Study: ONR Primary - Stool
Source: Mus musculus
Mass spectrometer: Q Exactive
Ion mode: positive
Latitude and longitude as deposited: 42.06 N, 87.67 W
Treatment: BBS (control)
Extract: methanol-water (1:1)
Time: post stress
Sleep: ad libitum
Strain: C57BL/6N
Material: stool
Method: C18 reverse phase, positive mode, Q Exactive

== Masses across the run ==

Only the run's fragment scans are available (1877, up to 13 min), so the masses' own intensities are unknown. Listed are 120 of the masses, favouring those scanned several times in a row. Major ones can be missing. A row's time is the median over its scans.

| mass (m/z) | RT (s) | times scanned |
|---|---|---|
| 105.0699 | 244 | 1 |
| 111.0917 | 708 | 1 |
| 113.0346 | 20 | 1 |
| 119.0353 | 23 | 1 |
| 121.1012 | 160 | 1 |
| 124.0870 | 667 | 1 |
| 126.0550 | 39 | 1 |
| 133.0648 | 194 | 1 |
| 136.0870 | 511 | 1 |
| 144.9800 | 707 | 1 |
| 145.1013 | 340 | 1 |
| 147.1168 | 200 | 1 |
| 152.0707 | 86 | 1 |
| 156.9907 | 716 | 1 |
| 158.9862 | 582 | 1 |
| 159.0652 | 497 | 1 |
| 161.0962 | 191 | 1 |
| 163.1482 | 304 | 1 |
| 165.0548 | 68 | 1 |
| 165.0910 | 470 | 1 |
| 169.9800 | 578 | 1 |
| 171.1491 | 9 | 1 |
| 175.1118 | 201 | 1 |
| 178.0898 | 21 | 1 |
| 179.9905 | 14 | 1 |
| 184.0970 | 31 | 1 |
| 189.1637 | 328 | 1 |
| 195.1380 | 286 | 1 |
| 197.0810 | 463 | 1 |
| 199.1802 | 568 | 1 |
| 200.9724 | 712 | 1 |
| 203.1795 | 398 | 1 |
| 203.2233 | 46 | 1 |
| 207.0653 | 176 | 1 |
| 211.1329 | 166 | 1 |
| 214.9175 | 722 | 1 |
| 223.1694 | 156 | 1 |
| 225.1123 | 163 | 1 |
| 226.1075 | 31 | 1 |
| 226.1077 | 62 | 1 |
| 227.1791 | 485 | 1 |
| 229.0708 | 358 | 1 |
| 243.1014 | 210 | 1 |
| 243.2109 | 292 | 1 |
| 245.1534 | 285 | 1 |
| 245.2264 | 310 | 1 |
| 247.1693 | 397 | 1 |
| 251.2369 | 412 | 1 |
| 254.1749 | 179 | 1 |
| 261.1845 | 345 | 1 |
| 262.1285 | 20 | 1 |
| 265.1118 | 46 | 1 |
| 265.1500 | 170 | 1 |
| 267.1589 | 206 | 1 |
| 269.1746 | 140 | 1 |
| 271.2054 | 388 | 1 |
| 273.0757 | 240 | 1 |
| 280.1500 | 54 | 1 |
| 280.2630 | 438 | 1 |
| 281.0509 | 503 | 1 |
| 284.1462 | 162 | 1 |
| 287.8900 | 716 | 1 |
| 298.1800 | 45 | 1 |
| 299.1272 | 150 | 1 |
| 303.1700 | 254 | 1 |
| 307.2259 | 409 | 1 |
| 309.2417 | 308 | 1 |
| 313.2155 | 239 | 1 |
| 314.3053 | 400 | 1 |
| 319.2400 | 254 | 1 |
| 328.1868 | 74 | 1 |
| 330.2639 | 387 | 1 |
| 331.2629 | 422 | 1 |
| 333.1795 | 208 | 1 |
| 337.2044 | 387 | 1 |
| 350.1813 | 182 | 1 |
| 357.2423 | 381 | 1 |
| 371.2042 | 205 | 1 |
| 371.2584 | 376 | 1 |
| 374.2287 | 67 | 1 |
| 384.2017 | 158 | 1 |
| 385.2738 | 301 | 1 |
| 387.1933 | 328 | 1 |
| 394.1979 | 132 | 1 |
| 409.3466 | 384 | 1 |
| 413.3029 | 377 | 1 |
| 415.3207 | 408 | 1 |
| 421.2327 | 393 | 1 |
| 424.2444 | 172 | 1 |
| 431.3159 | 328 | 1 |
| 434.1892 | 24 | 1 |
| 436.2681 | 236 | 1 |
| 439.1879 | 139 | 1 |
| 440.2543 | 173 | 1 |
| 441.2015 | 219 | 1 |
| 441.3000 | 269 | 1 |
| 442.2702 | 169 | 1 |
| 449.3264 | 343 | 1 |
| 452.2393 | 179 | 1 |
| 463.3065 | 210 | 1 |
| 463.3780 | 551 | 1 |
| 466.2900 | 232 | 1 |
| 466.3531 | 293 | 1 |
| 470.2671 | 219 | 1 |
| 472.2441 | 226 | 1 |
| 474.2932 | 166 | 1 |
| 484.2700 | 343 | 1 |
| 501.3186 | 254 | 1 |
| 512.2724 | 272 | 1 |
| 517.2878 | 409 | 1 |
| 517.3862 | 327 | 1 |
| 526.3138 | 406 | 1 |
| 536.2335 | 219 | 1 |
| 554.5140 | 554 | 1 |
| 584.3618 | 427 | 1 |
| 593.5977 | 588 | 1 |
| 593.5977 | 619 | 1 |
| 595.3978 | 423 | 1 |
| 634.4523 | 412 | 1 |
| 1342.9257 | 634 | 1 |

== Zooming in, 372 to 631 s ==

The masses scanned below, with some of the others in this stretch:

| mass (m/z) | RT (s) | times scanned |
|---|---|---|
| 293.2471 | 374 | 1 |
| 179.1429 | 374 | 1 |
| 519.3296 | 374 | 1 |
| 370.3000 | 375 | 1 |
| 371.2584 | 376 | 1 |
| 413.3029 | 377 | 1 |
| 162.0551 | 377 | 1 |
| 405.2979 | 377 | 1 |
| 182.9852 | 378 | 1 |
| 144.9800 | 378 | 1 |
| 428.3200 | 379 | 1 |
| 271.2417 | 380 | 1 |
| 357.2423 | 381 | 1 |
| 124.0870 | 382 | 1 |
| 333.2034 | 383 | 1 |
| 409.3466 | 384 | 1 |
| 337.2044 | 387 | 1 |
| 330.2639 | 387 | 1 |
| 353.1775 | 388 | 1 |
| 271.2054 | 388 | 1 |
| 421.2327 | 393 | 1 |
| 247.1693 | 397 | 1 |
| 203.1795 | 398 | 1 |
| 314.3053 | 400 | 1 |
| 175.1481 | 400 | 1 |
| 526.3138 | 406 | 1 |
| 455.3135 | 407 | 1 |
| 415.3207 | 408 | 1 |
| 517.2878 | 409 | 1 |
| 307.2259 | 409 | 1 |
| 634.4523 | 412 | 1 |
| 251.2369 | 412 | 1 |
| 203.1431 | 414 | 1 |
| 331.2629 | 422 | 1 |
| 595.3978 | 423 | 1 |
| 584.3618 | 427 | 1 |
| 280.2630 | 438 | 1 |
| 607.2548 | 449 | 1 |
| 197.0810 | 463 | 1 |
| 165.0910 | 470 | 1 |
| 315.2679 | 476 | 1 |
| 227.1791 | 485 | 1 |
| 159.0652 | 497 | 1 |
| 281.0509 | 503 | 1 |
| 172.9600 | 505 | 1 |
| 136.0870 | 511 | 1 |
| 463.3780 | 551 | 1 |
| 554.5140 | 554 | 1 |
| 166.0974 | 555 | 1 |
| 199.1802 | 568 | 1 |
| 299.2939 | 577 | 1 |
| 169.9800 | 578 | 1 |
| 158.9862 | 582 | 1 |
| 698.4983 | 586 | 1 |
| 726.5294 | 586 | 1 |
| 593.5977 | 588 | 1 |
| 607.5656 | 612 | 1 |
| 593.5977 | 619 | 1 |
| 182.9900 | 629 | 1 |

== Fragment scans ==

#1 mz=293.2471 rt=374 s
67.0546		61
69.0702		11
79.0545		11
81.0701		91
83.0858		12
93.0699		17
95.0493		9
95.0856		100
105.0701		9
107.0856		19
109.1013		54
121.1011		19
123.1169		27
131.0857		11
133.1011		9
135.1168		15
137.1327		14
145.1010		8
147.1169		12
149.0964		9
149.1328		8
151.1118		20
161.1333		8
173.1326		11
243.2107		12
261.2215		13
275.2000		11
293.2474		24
Tentatively the lipid FA 18:3 methyl ester (C19H32O2, [M+H]+).
Peaks: 67.0546: C5H7+; 69.0702: C5H9+; 79.0545: C6H7+; 81.0701: C6H9+; 83.0858: C6H11+; 93.0699: C7H9+; 95.0493: C6H7O+; 95.0856: C7H11+; 105.0701: C8H9+; 107.0856: C8H11+; 109.1013: C8H13+; 121.1011: C9H13+; 123.1169: C9H15+; 131.0857: C10H11+; 133.1011: C10H13+; 135.1168: C10H15+; 137.1327: C10H17+; 145.1010: C11H13+; 147.1169: C11H15+; 149.0964: C10H13O+; 149.1328: C11H17+; 151.1118: C10H15O+; 161.1333: C12H17+; 243.2107: C18H27+; 261.2215: C18H29O+; 293.2474: precursor

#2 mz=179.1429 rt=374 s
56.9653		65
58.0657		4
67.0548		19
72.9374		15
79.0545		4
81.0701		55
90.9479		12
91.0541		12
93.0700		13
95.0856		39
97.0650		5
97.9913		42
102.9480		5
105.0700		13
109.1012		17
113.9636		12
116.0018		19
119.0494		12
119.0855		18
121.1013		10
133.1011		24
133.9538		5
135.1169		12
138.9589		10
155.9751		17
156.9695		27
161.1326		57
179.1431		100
Likely formula C12H18O ([M+H]+, ion C12H19O+).
Peaks: 67.0548: C5H7+; 79.0545: C6H7+; 81.0701: C6H9+; 91.0541: C7H7+; 93.0700: C7H9+; 95.0856: C7H11+; 97.0650: C6H9O+; 105.0700: C8H9+; 109.1012: C8H13+; 119.0855: C9H11+; 121.1013: C9H13+; 133.1011: C10H13+; 135.1169: C10H15+; 161.1326: C12H17+; 179.1431: precursor
Structure candidates for C12H18O [M+H]+, most likely first: 2-cyclohexylidenecyclohexan-1-one, O=C1CCCCC1=C1CCCCC1, p=0.34; dodeca-2,4,6-trienal, CCCCCC=CC=CC=CC=O, p=0.05; something else, p=0.61

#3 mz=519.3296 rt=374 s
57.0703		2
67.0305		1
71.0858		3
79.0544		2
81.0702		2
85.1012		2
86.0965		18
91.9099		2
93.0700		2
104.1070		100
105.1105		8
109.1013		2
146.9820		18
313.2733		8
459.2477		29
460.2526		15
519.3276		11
Low-mass fragments fit 104.1070 C5H14NO+, 86.0965 C5H12N+. Possible markers: 104.1070 (choline), 86.0965 (leucine or isoleucine immonium). No formula scored well. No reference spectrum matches.

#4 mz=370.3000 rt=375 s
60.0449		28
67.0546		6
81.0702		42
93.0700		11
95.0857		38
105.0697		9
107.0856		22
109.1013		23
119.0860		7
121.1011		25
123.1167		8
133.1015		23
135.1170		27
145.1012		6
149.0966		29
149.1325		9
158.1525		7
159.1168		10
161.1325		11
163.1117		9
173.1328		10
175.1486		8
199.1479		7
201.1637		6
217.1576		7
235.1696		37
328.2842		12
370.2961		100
Low-mass fragments fit 163.1117 C11H15O+, 161.1325 C12H17+, 159.1168 C12H15+, 149.1325 C11H17+, 149.0966 C10H13O+, 145.1012 C11H13+, 135.1170 C10H15+, 133.1015 C10H13+, 123.1167 C9H15+, 121.1011 C9H13+, 119.0860 C9H11+, 109.1013 C8H13+, 107.0856 C8H11+, 105.0697 C8H9+, 95.0857 C7H11+, 93.0700 C7H9+, 81.0702 C6H9+, 67.0546 C5H7+, 60.0449 C2H6NO+. No formula scored well. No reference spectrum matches.

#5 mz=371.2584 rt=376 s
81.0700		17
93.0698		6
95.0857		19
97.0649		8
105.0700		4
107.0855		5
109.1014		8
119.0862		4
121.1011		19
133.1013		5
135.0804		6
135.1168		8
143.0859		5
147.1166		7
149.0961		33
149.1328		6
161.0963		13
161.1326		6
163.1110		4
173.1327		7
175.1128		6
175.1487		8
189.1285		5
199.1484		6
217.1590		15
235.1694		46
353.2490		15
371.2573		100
Likely 3-oxochola-4,6-dien-24-oate, CC(CCC(=O)O)C1CCC2C3C=CC4=CC(=O)CCC4(C)C3CCC12C (C24H34O3, [M+H]+). Likely class: Steroids and steroid derivatives.
Peaks: 81.0700: C6H9+; 93.0698: C7H9+; 95.0857: C7H11+; 97.0649: C6H9O+; 105.0700: C8H9+; 107.0855: C8H11+; 109.1014: C8H13+; 119.0862: C9H11+; 121.1011: C9H13+; 133.1013: C10H13+; 135.0804: C9H11O+; 135.1168: C10H15+; 143.0859: C11H11+; 147.1166: C11H15+; 149.0961: C10H13O+; 149.1328: C11H17+; 161.0963: C11H13O+; 161.1326: C12H17+; 163.1110: C11H15O+; 173.1327: C13H17+; 175.1128: C12H15O+; 175.1487: C13H19+; 189.1285: C13H17O+; 199.1484: C15H19+; 217.1590: C15H21O+; 235.1694: C15H23O2+; 353.2490: C24H33O2+; 371.2573: precursor
Structure candidates for C24H34O3 [M+H]+, most likely first: 3-oxochola-4,6-dien-24-oate, CC(CCC(=O)O)C1CCC2C3C=CC4=CC(=O)CCC4(C)C3CCC12C, p=0.87; something else, p=0.13

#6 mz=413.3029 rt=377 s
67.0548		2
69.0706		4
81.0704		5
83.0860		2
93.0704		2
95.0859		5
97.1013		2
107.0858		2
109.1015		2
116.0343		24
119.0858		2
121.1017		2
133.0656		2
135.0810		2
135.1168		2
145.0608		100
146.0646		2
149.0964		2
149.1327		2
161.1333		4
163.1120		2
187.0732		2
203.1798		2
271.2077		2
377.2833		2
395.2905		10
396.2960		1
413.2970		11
Tentative composition C27H41O3+. A better scan would help confirm this. Much of the strong signal is not assigned to this ion.

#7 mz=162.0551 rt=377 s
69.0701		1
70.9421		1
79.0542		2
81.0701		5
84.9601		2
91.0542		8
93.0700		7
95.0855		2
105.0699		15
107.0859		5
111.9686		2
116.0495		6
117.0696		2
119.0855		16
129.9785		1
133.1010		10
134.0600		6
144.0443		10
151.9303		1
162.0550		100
Likely formula C9H7NO2 ([M+H]+, ion C9H8NO2+).

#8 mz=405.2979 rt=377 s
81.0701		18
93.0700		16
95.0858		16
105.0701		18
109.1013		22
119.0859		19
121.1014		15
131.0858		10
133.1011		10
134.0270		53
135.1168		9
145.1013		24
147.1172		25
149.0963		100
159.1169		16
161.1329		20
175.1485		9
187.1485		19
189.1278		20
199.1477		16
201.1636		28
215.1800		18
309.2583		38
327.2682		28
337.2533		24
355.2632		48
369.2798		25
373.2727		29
Precursor loses CH4O to 373.2727. Low-mass fragments fit 161.1329 C12H17+, 159.1169 C12H15+, 149.0963 C10H13O+, 147.1172 C11H15+, 145.1013 C11H13+, 135.1168 C10H15+, 133.1011 C10H13+, 131.0858 C10H11+, 121.1014 C9H13+, 119.0859 C9H11+, 109.1013 C8H13+, 105.0701 C8H9+, 95.0858 C7H11+, 93.0700 C7H9+, 81.0701 C6H9+. No formula scored well. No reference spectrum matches.

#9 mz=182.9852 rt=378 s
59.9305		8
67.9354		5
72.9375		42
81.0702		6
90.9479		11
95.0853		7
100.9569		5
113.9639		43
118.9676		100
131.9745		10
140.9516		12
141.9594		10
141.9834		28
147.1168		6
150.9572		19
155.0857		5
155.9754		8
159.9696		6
Reads as inorganic or metal-containing ion.

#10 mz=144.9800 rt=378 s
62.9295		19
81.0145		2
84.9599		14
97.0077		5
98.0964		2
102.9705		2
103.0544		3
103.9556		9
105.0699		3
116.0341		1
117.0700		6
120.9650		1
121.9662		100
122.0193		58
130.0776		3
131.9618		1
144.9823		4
Reads as inorganic or metal-containing ion.

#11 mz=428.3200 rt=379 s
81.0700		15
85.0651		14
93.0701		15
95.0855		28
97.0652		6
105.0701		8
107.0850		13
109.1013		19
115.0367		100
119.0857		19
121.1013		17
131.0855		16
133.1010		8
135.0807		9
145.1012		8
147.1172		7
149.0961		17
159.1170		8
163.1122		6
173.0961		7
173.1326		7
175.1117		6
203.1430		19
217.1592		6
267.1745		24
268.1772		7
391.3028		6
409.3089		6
Low-mass fragments fit 173.1326 C13H17+, 163.1122 C11H15O+, 159.1170 C12H15+, 149.0961 C10H13O+, 147.1172 C11H15+, 145.1012 C11H13+, 135.0807 C9H11O+, 133.1010 C10H13+, 131.0855 C10H11+, 121.1013 C9H13+, 119.0857 C9H11+, 109.1013 C8H13+, 107.0850 C8H11+, 105.0701 C8H9+, 97.0652 C6H9O+, 95.0855 C7H11+, 93.0701 C7H9+, 85.0651 C5H9O+, 81.0700 C6H9+. No formula scored well. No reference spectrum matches.

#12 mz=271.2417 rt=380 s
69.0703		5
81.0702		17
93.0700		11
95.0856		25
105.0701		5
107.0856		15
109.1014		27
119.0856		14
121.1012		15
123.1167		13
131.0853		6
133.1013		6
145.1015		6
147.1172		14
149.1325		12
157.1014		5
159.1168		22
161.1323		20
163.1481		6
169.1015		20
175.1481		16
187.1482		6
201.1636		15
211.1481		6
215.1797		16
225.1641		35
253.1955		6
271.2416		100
Composition C20H31+; not identified further.
Peaks: 69.0703: C5H9+; 81.0702: C6H9+; 93.0700: C7H9+; 95.0856: C7H11+; 105.0701: C8H9+; 107.0856: C8H11+; 109.1014: C8H13+; 119.0856: C9H11+; 121.1012: C9H13+; 123.1167: C9H15+; 131.0853: C10H11+; 133.1013: C10H13+; 145.1015: C11H13+; 147.1172: C11H15+; 149.1325: C11H17+; 157.1014: C12H13+; 159.1168: C12H15+; 161.1323: C12H17+; 163.1481: C12H19+; 175.1481: C13H19+; 187.1482: C14H19+; 201.1636: C15H21+; 215.1797: C16H23+; 271.2416: precursor

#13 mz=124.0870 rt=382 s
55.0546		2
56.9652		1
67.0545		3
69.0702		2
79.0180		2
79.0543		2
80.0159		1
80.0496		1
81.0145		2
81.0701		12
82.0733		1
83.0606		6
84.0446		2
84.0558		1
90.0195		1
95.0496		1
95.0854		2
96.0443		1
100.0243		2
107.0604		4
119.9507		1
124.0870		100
Composition C6H10N3+; not identified further.

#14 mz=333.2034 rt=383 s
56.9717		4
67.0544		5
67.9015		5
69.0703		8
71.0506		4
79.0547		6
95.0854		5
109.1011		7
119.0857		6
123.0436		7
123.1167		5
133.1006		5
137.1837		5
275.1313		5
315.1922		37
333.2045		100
Tentative composition C18H30NaO4+.
Peaks: 67.0544: C5H7+; 69.0703: C5H9+; 79.0547: C6H7+; 95.0854: C7H11+; 109.1011: C8H13+; 119.0857: C9H11+; 123.0436: C7H7O2+; 123.1167: C9H15+; 133.1006: C10H13+; 315.1922: C18H28NaO3+; 333.2045: precursor

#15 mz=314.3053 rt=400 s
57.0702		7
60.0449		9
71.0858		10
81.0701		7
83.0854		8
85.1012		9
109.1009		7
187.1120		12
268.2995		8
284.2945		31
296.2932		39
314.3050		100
Composition C19H40NO2+; not identified further.
Peaks: 57.0702: C4H9+; 60.0449: C2H6NO+; 71.0858: C5H11+; 81.0701: C6H9+; 83.0854: C6H11+; 85.1012: C6H13+; 109.1009: C8H13+; 268.2995: C18H38N+; 284.2945: C18H38NO+; 314.3050: precursor
Structure candidates for C19H39NO2 [M+H]+, most likely first: 2-amino-1-hydroxynonadecan-3-one, CCCCCCCCCCCCCCCCC(=O)C(N)CO, p=0.20; something else, p=0.80

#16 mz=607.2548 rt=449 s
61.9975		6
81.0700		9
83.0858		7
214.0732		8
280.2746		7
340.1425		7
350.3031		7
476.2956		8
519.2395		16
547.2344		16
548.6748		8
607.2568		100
Tentative composition C35H35N4O6+.
Peaks: 81.0700: C6H9+; 83.0858: C6H11+; 214.0732: C12H10N2O2+•; 340.1425: C19H20N2O4+•; 519.2395: C32H31N4O3+; 547.2344: C33H31N4O4+; 607.2568: precursor
Structure candidates for C35H34N4O6 [M+H]+, most likely first: C=CC1=C(C)c2cc3[nH]c(cc4nc(cc5[nH]c(cc1n2)c(C)c5CCC(=O)O)C(C)=C4C=CC(=O)O)c(CCC(=O)O)c3C, p=0.10; something else, p=0.90

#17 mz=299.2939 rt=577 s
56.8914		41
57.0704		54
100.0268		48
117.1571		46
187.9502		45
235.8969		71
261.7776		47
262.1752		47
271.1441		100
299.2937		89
Tentative composition C19H39O2+.

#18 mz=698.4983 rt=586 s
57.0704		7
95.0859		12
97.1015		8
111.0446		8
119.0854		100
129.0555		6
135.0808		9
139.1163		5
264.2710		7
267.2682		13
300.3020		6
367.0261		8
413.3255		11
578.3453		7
Tentatively CCCCCCCCCCCCCCCCCC(=O)OCC(O)C1OC(c2ccc(C)c(C)c2)OC2COC(c3ccc(C)c(C)c3)OC21 or a related isomer (C42H64O7, [M+NH4]+).
Peaks: 57.0704: C4H9+; 95.0859: C7H11+; 97.1015: C7H13+; 111.0446: C6H7O2+; 119.0854: C9H11+; 129.0555: C6H9O3+; 135.0808: C9H11O+; 267.2682: C18H35O+; 413.3255: C24H45O5+

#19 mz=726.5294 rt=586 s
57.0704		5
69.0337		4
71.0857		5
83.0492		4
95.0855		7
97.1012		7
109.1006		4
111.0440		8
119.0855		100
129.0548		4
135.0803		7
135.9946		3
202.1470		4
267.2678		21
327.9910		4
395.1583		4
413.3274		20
Low-mass fragments fit 135.0803 C9H11O+, 119.0855 C9H11+, 111.0440 C6H7O2+, 97.1012 C7H13+, 95.0855 C7H11+, 71.0857 C5H11+, 57.0704 C4H9+. Candidate ion formulas, none certain: C37H77NO10P+ 0.16. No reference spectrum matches.

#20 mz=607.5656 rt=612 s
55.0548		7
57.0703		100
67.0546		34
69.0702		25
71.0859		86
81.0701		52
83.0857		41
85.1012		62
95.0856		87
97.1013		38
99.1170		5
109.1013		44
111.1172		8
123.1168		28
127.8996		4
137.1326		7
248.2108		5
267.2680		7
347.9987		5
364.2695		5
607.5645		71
Likely formula C39H76O5 ([M+H-H2O]+, ion C39H75O4+). Likely class: Glycerolipids.
Peaks: 55.0548: C4H7+; 57.0703: C4H9+; 67.0546: C5H7+; 69.0702: C5H9+; 71.0859: C5H11+; 81.0701: C6H9+; 83.0857: C6H11+; 85.1012: C6H13+; 95.0856: C7H11+; 97.1013: C7H13+; 99.1170: C7H15+; 109.1013: C8H13+; 111.1172: C8H15+; 123.1168: C9H15+; 137.1326: C10H17+; 267.2680: C18H35O+; 607.5645: precursor

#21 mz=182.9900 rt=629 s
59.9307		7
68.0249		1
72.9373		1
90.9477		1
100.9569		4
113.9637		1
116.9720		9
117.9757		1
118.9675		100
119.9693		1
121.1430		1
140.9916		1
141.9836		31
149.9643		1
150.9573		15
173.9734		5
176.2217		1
Reads as inorganic or metal-containing ion.

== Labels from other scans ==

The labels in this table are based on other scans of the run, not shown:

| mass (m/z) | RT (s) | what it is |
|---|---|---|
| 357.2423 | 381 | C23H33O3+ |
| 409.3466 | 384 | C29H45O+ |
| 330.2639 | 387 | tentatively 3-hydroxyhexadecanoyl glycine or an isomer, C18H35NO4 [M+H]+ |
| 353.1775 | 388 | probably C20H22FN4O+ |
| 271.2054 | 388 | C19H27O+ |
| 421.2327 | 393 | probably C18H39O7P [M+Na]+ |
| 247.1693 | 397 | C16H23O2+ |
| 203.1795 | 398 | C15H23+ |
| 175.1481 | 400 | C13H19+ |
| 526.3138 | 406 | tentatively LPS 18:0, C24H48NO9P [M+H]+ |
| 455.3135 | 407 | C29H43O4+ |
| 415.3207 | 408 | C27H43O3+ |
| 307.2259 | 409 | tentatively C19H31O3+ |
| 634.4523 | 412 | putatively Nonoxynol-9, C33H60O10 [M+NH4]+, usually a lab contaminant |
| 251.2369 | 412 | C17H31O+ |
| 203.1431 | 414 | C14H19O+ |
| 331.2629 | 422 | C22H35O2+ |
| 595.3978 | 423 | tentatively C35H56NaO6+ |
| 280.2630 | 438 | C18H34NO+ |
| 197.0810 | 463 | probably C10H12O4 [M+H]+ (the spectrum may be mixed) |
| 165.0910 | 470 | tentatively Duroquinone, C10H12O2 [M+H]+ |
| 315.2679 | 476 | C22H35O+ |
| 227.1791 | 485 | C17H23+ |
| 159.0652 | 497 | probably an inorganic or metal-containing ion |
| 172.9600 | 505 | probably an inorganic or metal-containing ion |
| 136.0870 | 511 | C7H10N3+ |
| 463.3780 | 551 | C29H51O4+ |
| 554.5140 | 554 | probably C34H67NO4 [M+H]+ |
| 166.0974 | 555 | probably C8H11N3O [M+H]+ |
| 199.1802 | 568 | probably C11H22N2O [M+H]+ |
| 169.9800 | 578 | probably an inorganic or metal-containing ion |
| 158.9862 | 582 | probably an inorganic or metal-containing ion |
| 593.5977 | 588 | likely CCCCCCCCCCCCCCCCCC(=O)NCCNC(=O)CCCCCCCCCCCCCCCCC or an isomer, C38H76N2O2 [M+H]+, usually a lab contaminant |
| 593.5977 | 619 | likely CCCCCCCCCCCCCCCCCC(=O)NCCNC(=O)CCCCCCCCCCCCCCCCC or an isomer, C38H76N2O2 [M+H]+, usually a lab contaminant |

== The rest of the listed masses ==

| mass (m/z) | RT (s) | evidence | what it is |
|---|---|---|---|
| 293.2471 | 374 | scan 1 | tentatively FA 18:3 methyl ester, C19H32O2 [M+H]+ |
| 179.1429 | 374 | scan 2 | probably C12H18O [M+H]+ |
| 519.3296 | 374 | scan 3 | unassigned |
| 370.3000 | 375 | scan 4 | unassigned |
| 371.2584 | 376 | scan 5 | likely 3-oxochola-4,6-dien-24-oate, C24H34O3 [M+H]+ |
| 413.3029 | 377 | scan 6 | tentatively C27H41O3+ (the spectrum may be mixed) |
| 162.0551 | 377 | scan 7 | probably C9H7NO2 [M+H]+ |
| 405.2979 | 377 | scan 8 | unassigned |
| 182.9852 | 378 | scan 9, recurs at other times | probably an inorganic or metal-containing ion (perhaps background, or a peak's tail) |
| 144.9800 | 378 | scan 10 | probably an inorganic or metal-containing ion |
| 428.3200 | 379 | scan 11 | unassigned |
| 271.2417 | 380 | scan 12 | C20H31+ |
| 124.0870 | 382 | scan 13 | probably C6H10N3+ |
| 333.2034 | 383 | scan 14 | tentatively C18H30NaO4+ |
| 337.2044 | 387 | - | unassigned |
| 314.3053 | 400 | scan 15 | C19H40NO2+ |
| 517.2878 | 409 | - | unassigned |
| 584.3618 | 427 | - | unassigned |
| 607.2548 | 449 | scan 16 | tentatively C35H35N4O6+ |
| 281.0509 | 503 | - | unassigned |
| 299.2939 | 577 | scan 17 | tentatively C19H39O2+ |
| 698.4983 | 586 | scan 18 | tentatively CCCCCCCCCCCCCCCCCC(=O)OCC(O)C1OC(c2ccc(C)c(C)c2)OC2COC(c3ccc(C)c(C)c3)OC21 or an isomer, C42H64O7 [M+NH4]+ |
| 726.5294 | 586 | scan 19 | unassigned |
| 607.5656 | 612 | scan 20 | probably C39H76O5 [M+H-H2O]+ |
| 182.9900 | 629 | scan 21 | probably an inorganic or metal-containing ion |